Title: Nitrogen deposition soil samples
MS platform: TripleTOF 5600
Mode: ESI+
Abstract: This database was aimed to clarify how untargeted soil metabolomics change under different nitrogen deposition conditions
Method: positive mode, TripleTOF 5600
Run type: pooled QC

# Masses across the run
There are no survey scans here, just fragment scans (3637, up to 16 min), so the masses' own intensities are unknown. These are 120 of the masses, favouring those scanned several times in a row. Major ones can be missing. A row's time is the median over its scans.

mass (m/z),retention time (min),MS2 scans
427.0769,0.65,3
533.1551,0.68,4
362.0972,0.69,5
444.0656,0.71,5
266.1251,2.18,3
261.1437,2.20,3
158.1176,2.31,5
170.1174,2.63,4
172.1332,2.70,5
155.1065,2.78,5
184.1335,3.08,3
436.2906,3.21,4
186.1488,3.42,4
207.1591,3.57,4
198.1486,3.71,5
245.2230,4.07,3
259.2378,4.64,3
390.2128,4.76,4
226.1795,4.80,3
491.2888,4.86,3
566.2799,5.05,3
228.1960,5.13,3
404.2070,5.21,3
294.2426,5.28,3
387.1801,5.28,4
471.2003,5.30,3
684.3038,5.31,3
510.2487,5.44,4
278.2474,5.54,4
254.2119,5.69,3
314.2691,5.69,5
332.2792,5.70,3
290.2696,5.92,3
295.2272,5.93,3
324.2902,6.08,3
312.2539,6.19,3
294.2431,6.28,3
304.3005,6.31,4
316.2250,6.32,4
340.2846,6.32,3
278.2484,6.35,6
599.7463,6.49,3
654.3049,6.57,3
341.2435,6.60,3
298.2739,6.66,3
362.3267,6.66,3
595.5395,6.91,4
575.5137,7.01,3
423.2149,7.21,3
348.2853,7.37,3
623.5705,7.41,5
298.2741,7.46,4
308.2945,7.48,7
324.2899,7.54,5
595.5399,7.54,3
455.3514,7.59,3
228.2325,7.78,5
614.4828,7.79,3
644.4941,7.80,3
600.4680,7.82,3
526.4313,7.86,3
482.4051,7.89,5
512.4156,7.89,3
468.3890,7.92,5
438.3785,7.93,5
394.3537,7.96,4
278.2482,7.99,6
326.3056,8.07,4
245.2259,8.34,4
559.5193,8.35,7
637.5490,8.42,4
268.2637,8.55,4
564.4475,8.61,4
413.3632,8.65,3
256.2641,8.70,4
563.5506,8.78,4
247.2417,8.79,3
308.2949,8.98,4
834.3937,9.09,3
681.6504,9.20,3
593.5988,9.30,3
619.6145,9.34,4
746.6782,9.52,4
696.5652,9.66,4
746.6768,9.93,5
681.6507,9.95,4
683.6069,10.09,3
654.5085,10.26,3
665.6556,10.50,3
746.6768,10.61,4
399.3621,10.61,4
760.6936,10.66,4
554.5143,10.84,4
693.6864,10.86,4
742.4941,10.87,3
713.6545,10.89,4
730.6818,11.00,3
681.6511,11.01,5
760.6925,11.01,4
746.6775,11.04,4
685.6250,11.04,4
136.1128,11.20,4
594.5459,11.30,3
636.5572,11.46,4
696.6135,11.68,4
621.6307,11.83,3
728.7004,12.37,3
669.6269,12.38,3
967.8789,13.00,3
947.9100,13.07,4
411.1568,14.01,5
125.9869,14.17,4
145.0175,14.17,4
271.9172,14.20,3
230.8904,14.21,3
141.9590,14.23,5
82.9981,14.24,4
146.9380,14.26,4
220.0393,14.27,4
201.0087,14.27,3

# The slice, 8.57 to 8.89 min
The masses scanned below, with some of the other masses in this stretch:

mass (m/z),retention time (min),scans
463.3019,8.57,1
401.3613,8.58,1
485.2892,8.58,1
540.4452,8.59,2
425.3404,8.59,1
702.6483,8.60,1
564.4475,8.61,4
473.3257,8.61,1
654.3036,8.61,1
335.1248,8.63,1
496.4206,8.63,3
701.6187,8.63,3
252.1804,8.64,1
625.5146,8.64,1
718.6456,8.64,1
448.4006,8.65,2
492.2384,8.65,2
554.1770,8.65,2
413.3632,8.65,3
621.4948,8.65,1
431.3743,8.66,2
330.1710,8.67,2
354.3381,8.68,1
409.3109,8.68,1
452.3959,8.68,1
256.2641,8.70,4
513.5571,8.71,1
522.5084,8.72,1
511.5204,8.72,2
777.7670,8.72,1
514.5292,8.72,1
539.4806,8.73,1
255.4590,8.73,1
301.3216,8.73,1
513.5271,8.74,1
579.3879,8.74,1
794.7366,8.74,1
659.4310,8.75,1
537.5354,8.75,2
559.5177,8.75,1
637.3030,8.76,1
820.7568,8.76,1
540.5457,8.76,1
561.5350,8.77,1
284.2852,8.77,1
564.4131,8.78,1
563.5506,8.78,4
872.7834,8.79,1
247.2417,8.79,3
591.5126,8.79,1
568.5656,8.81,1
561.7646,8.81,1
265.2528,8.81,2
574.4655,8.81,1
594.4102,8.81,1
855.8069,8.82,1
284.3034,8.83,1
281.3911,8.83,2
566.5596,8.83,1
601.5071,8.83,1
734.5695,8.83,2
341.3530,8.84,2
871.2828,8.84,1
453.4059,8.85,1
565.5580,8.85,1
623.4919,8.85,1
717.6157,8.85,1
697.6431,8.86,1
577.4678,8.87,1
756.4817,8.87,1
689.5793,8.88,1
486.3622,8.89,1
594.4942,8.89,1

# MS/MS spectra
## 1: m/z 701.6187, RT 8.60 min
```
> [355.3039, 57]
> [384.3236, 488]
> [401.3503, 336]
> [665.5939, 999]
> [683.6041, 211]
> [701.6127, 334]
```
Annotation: [M+H]+ of C44H80N2O4; a weak lead is CCCCCCC(O)CCCCCCCCCCC(=O)NCc1cccc(CNC(=O)CCCCCCCCCCC(O)CCCCCC)c1 or something close to it. Likely class: Fatty Acyls.
Peak assignments:
  701.6127 precursor
  683.6041 C44H79N2O3+ (loss of H2O)
  665.5939 C44H77N2O2+ (loss of 2 H2O)

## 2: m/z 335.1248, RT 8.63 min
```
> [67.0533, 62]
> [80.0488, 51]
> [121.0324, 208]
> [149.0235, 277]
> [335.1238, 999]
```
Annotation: [M+Na]+ of C19H20O4; a weak lead is c1cc(OCC2CO2)ccc1Cc1ccc(OCC2CO2)cc1 or something close to it. This ion alone may not settle the call.
Peak assignments:
  335.1238 precursor
  149.0235 C8H5O3+
  67.0533 C5H7+

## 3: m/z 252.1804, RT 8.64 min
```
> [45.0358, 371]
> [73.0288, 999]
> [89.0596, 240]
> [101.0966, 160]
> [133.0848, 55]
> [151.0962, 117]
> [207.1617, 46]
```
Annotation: [M+NH4]+ of C11H22O5; best candidate, uncertain: 2-[2-(2-butoxyethoxy)ethoxy]ethyl formate, CCCCOCCOCCOCCOC=O. Likely class: Carboxylic acids and derivatives.
Chance of each structure for C11H22O5 [M+NH4]+:
  2-[2-(2-butoxyethoxy)ethoxy]ethyl formate, CCCCOCCOCCOCCOC=O (0.53)
  not listed (0.47)
Peak assignments:
  151.0962 C6H15O4+
  133.0848 C6H13O3+
  101.0966 C6H13O+
  89.0596 C4H9O2+
  73.0288 C3H5O2+

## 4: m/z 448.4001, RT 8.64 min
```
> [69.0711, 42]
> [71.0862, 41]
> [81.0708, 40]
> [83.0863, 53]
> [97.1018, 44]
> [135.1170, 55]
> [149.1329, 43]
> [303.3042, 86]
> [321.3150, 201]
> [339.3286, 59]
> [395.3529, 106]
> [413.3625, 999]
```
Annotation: Tentatively the lipid MG 22:0;O (C25H50O5, [M+NH4]+).
Peak assignments:
  413.3625 C25H49O4+ (loss of H2O + NH3)
  395.3529 C25H47O3+ (loss of 2 H2O + NH3)
  339.3286 C22H43O2+
  321.3150 C22H41O+
  303.3042 C22H39+
  149.1329 C11H17+
  135.1170 C10H15+
  97.1018 C7H13+
  83.0863 C6H11+
  81.0708 C6H9+
  71.0862 C5H11+
  69.0711 C5H9+

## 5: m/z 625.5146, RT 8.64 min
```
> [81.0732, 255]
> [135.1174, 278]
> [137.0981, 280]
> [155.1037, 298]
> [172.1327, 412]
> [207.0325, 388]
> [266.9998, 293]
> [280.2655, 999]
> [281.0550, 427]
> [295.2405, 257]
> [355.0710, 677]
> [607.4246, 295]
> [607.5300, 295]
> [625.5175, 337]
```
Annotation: By mass alone: 135.1174 C10H15+. No confident formula. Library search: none.

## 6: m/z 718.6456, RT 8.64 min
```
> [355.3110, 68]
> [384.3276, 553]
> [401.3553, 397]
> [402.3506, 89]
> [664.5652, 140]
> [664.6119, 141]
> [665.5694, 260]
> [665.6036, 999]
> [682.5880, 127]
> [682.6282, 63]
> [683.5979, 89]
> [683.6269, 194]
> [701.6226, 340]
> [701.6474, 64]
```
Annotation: Best ion formula, uncertain: C44H84N3O4+.
Peak assignments:
  701.6226 C44H81N2O4+ (loss of NH3)
  682.6282 C44H80N3O2+ (loss of 2 H2O)
  665.6036 C44H77N2O2+ (loss of 2 H2O + NH3)
  402.3506 C25H44N3O+
  401.3553 C26H45N2O+
  384.3276 C26H42NO+
  355.3110 C24H39N2+

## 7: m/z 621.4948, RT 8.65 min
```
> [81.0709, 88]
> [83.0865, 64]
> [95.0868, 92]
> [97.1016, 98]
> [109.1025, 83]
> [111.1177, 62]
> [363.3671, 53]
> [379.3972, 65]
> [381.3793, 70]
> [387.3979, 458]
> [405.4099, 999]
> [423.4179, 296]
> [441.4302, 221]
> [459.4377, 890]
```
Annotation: The ion is C34H69O9+.

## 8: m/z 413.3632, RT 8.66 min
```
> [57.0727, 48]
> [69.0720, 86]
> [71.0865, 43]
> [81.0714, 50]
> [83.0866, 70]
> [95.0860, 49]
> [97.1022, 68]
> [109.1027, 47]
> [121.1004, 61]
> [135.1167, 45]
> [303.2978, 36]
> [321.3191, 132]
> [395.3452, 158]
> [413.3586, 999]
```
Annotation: Appears at about the same time as scan 4, and the two masses fit one molecule, C25H50O5, as [M+NH4]+ there and [M+H-H2O]+ here. From this scan alone: By mass alone: 135.1167 C10H15+, 97.1022 C7H13+, 95.0860 C7H11+, 83.0866 C6H11+, 71.0865 C5H11+. No confident formula. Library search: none.

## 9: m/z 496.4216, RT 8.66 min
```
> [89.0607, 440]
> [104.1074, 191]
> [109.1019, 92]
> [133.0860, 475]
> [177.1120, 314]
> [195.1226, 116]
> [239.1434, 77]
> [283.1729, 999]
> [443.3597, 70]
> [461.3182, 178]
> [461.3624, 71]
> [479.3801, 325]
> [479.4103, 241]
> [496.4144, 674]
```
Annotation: By mass alone: 109.1019 C8H13+, 104.1074 C5H14NO+, 89.0607 C4H9O2+. Possible markers: 104.1074 (choline), 89.0607 (polyethylene glycol unit). No confident formula. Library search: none.

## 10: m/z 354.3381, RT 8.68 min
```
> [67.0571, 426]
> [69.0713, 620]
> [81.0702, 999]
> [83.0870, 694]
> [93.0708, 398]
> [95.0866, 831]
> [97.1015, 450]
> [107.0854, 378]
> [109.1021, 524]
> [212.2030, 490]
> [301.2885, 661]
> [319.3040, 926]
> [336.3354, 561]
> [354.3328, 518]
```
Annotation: By mass alone: 109.1021 C8H13+, 107.0854 C8H11+, 97.1015 C7H13+, 95.0866 C7H11+, 93.0708 C7H9+, 81.0702 C6H9+. No confident formula. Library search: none.

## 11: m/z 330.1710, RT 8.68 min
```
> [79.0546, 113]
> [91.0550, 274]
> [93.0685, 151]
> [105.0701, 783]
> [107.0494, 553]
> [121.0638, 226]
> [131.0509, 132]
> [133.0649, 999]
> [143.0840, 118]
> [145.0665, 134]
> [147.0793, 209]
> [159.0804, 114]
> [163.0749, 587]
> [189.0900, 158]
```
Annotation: [M+NH4]+ of C19H20O4; a weak lead is c1cc(OCC2CO2)ccc1Cc1ccc(OCC2CO2)cc1 or something close to it. Likely class: Benzene and substituted derivatives.
Chance of each structure for C19H20O4 [M+NH4]+:
  c1cc(OCC2CO2)ccc1Cc1ccc(OCC2CO2)cc1 (0.30)
  c1ccc(OCC2CO2)c(Cc2ccccc2OCC2CO2)c1 (0.12)
  c1ccc(OCC2CO2)c(Cc2ccc(OCC3CO3)cc2)c1 (0.07)
  not listed (0.51)
Peak assignments:
  189.0900 C12H13O2+
  163.0749 C10H11O2+
  159.0804 C11H11O+
  133.0649 C9H9O+
  121.0638 C8H9O+
  107.0494 C7H7O+
  105.0701 C8H9+
  91.0550 C7H7+
  79.0546 C6H7+

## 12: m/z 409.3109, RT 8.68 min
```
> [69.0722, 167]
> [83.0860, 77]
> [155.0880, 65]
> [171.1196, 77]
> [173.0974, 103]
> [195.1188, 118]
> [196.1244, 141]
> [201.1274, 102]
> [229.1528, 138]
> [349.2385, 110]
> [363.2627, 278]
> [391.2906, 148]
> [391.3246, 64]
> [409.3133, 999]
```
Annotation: Best ion formula, uncertain: C28H41O2+. This ion alone may not settle the call.

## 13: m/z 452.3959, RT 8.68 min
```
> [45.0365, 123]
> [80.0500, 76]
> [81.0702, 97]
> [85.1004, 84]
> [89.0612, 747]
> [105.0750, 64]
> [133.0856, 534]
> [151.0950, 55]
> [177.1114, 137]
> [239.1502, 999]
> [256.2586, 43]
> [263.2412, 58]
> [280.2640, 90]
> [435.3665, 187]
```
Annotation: [M+NH4]+ of C24H50O6; probably CCCCCCCCCCCCCCOCCOCCOCCOCCOCCO or a near isomer. Likely class: Organooxygen compounds.
Peak assignments:
  435.3665 C24H51O6+ (loss of NH3)
  239.1502 C10H23O6+
  85.1004 C6H13+
  81.0702 C6H9+

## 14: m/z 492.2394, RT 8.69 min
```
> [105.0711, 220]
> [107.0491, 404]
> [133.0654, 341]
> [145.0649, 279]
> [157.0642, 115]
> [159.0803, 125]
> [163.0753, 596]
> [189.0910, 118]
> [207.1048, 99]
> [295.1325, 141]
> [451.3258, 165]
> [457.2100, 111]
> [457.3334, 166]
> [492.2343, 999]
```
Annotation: Likely formula C29H30O6 ([M+NH4]+, ion C29H34NO6+).
Chance of each structure for C29H30O6 [M+NH4]+:
  c1ccc(OCC2CO2)c(Cc2cccc(Cc3ccccc3OCC3CO3)c2OCC2CO2)c1 (0.09)
  CC(c1ccc(OCC2CO2)cc1)(c1ccc(OCC2CO2)cc1)c1ccc(OCC2CO2)cc1 (0.06)
  c1cc(OCC2CO2)ccc1Cc1ccc(Cc2ccc(OCC3CO3)cc2)c(OCC2CO2)c1 (0.04)
  not listed (0.81)
Peak assignments:
  492.2343 precursor
  295.1325 C19H19O3+
  207.1048 C15H13N+•
  189.0910 C12H13O2+
  163.0753 C10H11O2+
  159.0803 C11H11O+
  157.0642 C11H9O+
  145.0649 C10H9O+
  133.0654 C9H9O+
  107.0491 C7H7O+
  105.0711 C8H9+

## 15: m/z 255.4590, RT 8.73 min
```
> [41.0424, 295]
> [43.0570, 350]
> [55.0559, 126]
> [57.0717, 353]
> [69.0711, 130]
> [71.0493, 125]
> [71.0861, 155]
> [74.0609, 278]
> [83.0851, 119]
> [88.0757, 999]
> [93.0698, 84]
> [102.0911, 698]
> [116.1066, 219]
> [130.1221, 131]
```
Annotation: No confident formula. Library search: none.

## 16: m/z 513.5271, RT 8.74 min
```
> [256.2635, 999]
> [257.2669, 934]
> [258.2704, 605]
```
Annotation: Best ion formula, uncertain: C32H67N2O2+. What was isolated is the M+2 isotope of that ion.

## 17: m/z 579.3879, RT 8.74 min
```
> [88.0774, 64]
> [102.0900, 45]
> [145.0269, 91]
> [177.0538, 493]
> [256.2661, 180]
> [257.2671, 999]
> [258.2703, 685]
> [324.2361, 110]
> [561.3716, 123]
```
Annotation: Best ion formula, uncertain: C33H55O8+. This scan alone may not settle the call. Much of the strong signal is not assigned to this ion.

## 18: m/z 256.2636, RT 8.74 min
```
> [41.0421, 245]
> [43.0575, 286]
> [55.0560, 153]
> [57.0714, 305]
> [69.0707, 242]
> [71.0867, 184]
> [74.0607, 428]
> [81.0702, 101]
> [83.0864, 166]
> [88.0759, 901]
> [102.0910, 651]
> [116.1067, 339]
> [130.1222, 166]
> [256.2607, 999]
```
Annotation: Formula candidates: C16H34NO+, score 0.68. If right, neutral C16H33NO, [M+H]+. If C16H34NO+: fragments: 130.1222 C7H16NO+, 116.1067 C6H14NO+, 102.0910 C5H12NO+, 88.0759 C4H10NO+, 83.0864 C6H11+, 81.0702 C6H9+, 74.0607 C3H8NO+, 71.0867 C5H11+, 69.0707 C5H9+. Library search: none.

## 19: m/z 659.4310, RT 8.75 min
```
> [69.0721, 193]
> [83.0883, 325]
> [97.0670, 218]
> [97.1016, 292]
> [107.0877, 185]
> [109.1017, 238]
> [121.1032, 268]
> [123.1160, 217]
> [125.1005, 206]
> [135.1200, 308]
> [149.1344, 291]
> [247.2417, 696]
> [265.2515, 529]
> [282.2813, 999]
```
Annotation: By mass alone: 109.1017 C8H13+, 97.1016 C7H13+. No confident formula. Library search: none.

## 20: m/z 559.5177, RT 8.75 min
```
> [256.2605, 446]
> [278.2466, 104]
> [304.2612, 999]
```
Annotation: Likely formula C34H68N2O2 ([M+Na]+, ion C34H68N2NaO2+). Likely class: Fatty Acyls. This ion alone may not settle the call.
Peak assignments:
  304.2612 C18H35NNaO+

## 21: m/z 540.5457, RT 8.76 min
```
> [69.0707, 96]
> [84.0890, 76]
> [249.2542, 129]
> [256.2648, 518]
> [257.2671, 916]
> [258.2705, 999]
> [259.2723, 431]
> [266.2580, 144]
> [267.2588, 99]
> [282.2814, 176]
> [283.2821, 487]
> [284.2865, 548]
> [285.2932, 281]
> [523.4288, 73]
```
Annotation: By mass alone: 69.0707 C5H9+. No confident formula. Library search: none.

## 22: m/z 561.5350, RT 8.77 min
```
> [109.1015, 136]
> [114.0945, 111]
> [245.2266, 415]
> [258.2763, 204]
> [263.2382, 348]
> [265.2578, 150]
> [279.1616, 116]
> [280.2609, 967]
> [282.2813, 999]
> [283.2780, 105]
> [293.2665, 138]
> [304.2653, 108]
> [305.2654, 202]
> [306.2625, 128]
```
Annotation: By mass alone: 109.1015 C8H13+. No confident formula. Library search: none.

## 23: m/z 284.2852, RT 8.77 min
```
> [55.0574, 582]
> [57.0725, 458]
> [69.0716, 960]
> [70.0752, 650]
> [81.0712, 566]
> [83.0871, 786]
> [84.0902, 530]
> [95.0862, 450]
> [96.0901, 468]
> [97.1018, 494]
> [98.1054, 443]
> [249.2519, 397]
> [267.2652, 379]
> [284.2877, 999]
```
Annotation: By mass alone: 81.0712 C6H9+. No confident formula. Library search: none.

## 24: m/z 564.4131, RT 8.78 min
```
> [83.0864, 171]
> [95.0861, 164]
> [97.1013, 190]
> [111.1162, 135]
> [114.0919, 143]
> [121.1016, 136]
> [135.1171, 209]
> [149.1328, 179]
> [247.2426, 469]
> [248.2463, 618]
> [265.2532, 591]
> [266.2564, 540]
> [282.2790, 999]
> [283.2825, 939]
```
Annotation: By mass alone: 149.1328 C11H17+, 135.1171 C10H15+, 121.1016 C9H13+, 111.1162 C8H15+, 97.1013 C7H13+, 95.0861 C7H11+, 83.0864 C6H11+. No confident formula. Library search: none.

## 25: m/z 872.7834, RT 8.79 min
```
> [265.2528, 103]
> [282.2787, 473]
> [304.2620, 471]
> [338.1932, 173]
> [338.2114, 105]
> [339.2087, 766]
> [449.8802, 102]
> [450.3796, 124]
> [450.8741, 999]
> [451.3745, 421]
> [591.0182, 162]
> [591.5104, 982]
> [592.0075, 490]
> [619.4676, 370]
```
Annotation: Best ion formula, uncertain: C56H103O6+. What was isolated is the M+1 isotope of that ion.

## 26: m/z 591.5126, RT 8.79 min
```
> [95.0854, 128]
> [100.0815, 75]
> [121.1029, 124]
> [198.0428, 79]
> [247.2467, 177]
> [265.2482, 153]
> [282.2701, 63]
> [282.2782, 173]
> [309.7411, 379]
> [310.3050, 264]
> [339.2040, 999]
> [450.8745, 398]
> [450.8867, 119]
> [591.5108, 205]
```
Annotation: By mass alone: 95.0854 C7H11+. No confident formula. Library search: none.

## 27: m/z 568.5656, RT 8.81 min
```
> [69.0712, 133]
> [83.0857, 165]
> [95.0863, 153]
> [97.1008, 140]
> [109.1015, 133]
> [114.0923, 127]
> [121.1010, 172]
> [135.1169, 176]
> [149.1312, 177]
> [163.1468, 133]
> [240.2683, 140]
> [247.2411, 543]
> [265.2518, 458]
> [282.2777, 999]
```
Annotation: Formula candidates: C36H74NO3+, score 0.75. If right, neutral C36H73NO3, [M+H]+. If C36H74NO3+: assigned product ions: 282.2777 C18H36NO+, 265.2518 C18H33O+, 247.2411 C18H31+, 240.2683 C16H34N+, 135.1169 C10H15+, 121.1010 C9H13+, 114.0923 C6H12NO+, 109.1015 C8H13+, 97.1008 C7H13+, 95.0863 C7H11+, 83.0857 C6H11+, 69.0712 C5H9+. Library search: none.

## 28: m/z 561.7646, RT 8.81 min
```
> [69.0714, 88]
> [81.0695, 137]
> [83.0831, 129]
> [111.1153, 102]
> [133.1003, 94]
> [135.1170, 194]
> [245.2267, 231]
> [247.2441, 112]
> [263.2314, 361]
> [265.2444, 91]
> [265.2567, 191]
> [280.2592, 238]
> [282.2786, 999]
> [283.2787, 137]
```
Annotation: By mass alone: 135.1170 C10H15+. No confident formula. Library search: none.

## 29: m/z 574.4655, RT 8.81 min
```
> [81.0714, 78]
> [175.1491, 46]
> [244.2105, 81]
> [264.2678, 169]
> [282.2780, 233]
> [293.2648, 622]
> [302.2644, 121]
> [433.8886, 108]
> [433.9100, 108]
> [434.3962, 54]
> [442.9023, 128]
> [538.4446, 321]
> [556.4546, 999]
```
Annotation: Losses from the precursor: H2O to 556.4546, 2 H2O to 538.4446. No confident formula. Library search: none.

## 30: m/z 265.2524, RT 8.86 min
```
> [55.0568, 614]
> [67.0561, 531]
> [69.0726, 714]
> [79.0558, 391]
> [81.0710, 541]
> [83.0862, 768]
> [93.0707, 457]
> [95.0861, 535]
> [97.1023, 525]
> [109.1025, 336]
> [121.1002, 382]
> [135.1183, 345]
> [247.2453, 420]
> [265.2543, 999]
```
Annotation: The ion is C18H33O+. Likely class: Fatty Acyls.
Peak assignments:
  265.2543 precursor
  121.1002 C9H13+
  109.1025 C8H13+
  97.1023 C7H13+
  95.0861 C7H11+
  93.0707 C7H9+
  83.0862 C6H11+
  81.0710 C6H9+

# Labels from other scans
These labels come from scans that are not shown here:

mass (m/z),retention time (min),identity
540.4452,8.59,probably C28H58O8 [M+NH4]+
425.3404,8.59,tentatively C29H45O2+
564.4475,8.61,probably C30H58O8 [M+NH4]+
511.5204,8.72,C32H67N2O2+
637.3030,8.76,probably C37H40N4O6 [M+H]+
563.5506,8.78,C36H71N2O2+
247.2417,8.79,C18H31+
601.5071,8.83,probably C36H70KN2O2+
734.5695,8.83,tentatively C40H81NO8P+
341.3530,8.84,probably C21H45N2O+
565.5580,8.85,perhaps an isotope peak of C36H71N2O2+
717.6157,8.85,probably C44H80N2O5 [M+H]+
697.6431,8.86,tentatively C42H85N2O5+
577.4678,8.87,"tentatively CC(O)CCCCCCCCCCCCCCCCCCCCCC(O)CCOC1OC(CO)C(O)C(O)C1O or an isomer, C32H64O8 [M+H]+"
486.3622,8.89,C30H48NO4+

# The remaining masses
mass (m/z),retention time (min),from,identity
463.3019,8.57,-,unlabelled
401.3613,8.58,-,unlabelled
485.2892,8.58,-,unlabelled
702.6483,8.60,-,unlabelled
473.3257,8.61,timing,"probably [M+K]+ of the molecule that gives 452.3959 (likely CCCCCCCCCCCCCCOCCOCCOCCOCCOCCO or an isomer), usually a lab contaminant"
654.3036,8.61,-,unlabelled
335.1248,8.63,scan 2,"tentatively c1cc(OCC2CO2)ccc1Cc1ccc(OCC2CO2)cc1 or an isomer, C19H20O4 [M+Na]+, usually a lab contaminant"
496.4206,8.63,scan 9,unlabelled
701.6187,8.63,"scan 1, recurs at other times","tentatively CCCCCCC(O)CCCCCCCCCCC(=O)NCc1cccc(CNC(=O)CCCCCCCCCCC(O)CCCCCC)c1 or an isomer, C44H80N2O4 [M+H]+, usually a lab contaminant (perhaps background, or a peak's tail)"
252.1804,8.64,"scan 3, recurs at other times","tentatively 2-[2-(2-butoxyethoxy)ethoxy]ethyl formate, C11H22O5 [M+NH4]+, usually a lab contaminant (perhaps background, or a peak's tail)"
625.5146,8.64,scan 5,unlabelled
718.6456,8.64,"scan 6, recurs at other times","tentatively C44H84N3O4+ (perhaps background, or a peak's tail)"
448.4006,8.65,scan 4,"tentatively MG 22:0;O, C25H50O5 [M+NH4]+"
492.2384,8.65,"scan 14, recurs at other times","probably C29H30O6 [M+NH4]+ (perhaps background, or a peak's tail)"
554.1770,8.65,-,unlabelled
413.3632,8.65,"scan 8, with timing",probably [M+H-H2O]+ of the molecule that gives 448.4006 (tentatively MG 22:0;O)
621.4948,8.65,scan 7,probably C34H69O9+
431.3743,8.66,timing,probably [M+H]+ of the molecule that gives 448.4006 (tentatively MG 22:0;O)
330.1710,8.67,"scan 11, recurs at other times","tentatively c1cc(OCC2CO2)ccc1Cc1ccc(OCC2CO2)cc1 or an isomer, C19H20O4 [M+NH4]+, usually a lab contaminant (perhaps background, or a peak's tail)"
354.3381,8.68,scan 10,unlabelled
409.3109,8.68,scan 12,tentatively C28H41O2+
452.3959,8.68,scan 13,"likely CCCCCCCCCCCCCCOCCOCCOCCOCCOCCO or an isomer, C24H50O6 [M+NH4]+, usually a lab contaminant"
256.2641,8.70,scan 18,unlabelled
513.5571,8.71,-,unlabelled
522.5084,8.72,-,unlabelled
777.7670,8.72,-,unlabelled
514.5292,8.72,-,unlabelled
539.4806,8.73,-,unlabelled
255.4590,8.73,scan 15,unlabelled
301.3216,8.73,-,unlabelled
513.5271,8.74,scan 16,perhaps an isotope peak of C32H67N2O2+
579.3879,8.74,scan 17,tentatively C33H55O8+ (the spectrum may be mixed)
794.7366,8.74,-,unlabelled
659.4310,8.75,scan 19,unlabelled
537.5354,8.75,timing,probably [M+H]+ of the molecule that gives 559.5177 (C34H68N2O2)
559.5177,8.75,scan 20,probably C34H68N2O2 [M+Na]+
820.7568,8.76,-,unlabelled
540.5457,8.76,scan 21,unlabelled
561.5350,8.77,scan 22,unlabelled
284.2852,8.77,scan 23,unlabelled
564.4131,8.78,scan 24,unlabelled
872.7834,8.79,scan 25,perhaps an isotope peak of C56H103O6+
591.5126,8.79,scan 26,unlabelled
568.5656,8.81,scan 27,unlabelled
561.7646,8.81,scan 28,unlabelled
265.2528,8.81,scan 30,C18H33O+
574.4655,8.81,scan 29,unlabelled
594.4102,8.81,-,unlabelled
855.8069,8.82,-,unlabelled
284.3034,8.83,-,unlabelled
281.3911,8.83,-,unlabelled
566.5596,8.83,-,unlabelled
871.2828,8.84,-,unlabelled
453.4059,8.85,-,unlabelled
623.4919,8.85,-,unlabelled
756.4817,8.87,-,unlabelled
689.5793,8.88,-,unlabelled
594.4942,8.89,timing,probably [M+NH4]+ of the molecule that gives 577.4678 (C32H64O8)

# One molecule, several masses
- At 8.65 min, 3 masses probably come from one molecule, tentatively MG 22:0;O (C25H50O5): 448.4006 [M+NH4]+, 431.3743 [M+H]+ and 413.3632 [M+H-H2O]+.
- At 8.68 min, 2 masses probably come from one molecule, likely CCCCCCCCCCCCCCOCCOCCOCCOCCOCCO or an isomer (C24H50O6), usually a lab contaminant: 452.3959 [M+NH4]+ and 473.3257 [M+K]+.
- At 8.75 min, 2 masses probably come from one molecule, C34H68N2O2: 559.5177 [M+Na]+ and 537.5354 [M+H]+.
- At 8.87 min, 2 masses probably come from one molecule, tentatively CC(O)CCCCCCCCCCCCCCCCCCCCCC(O)CCOC1OC(CO)C(O)C(O)C1O or an isomer (C32H64O8): 577.4678 [M+H]+ and 594.4942 [M+NH4]+.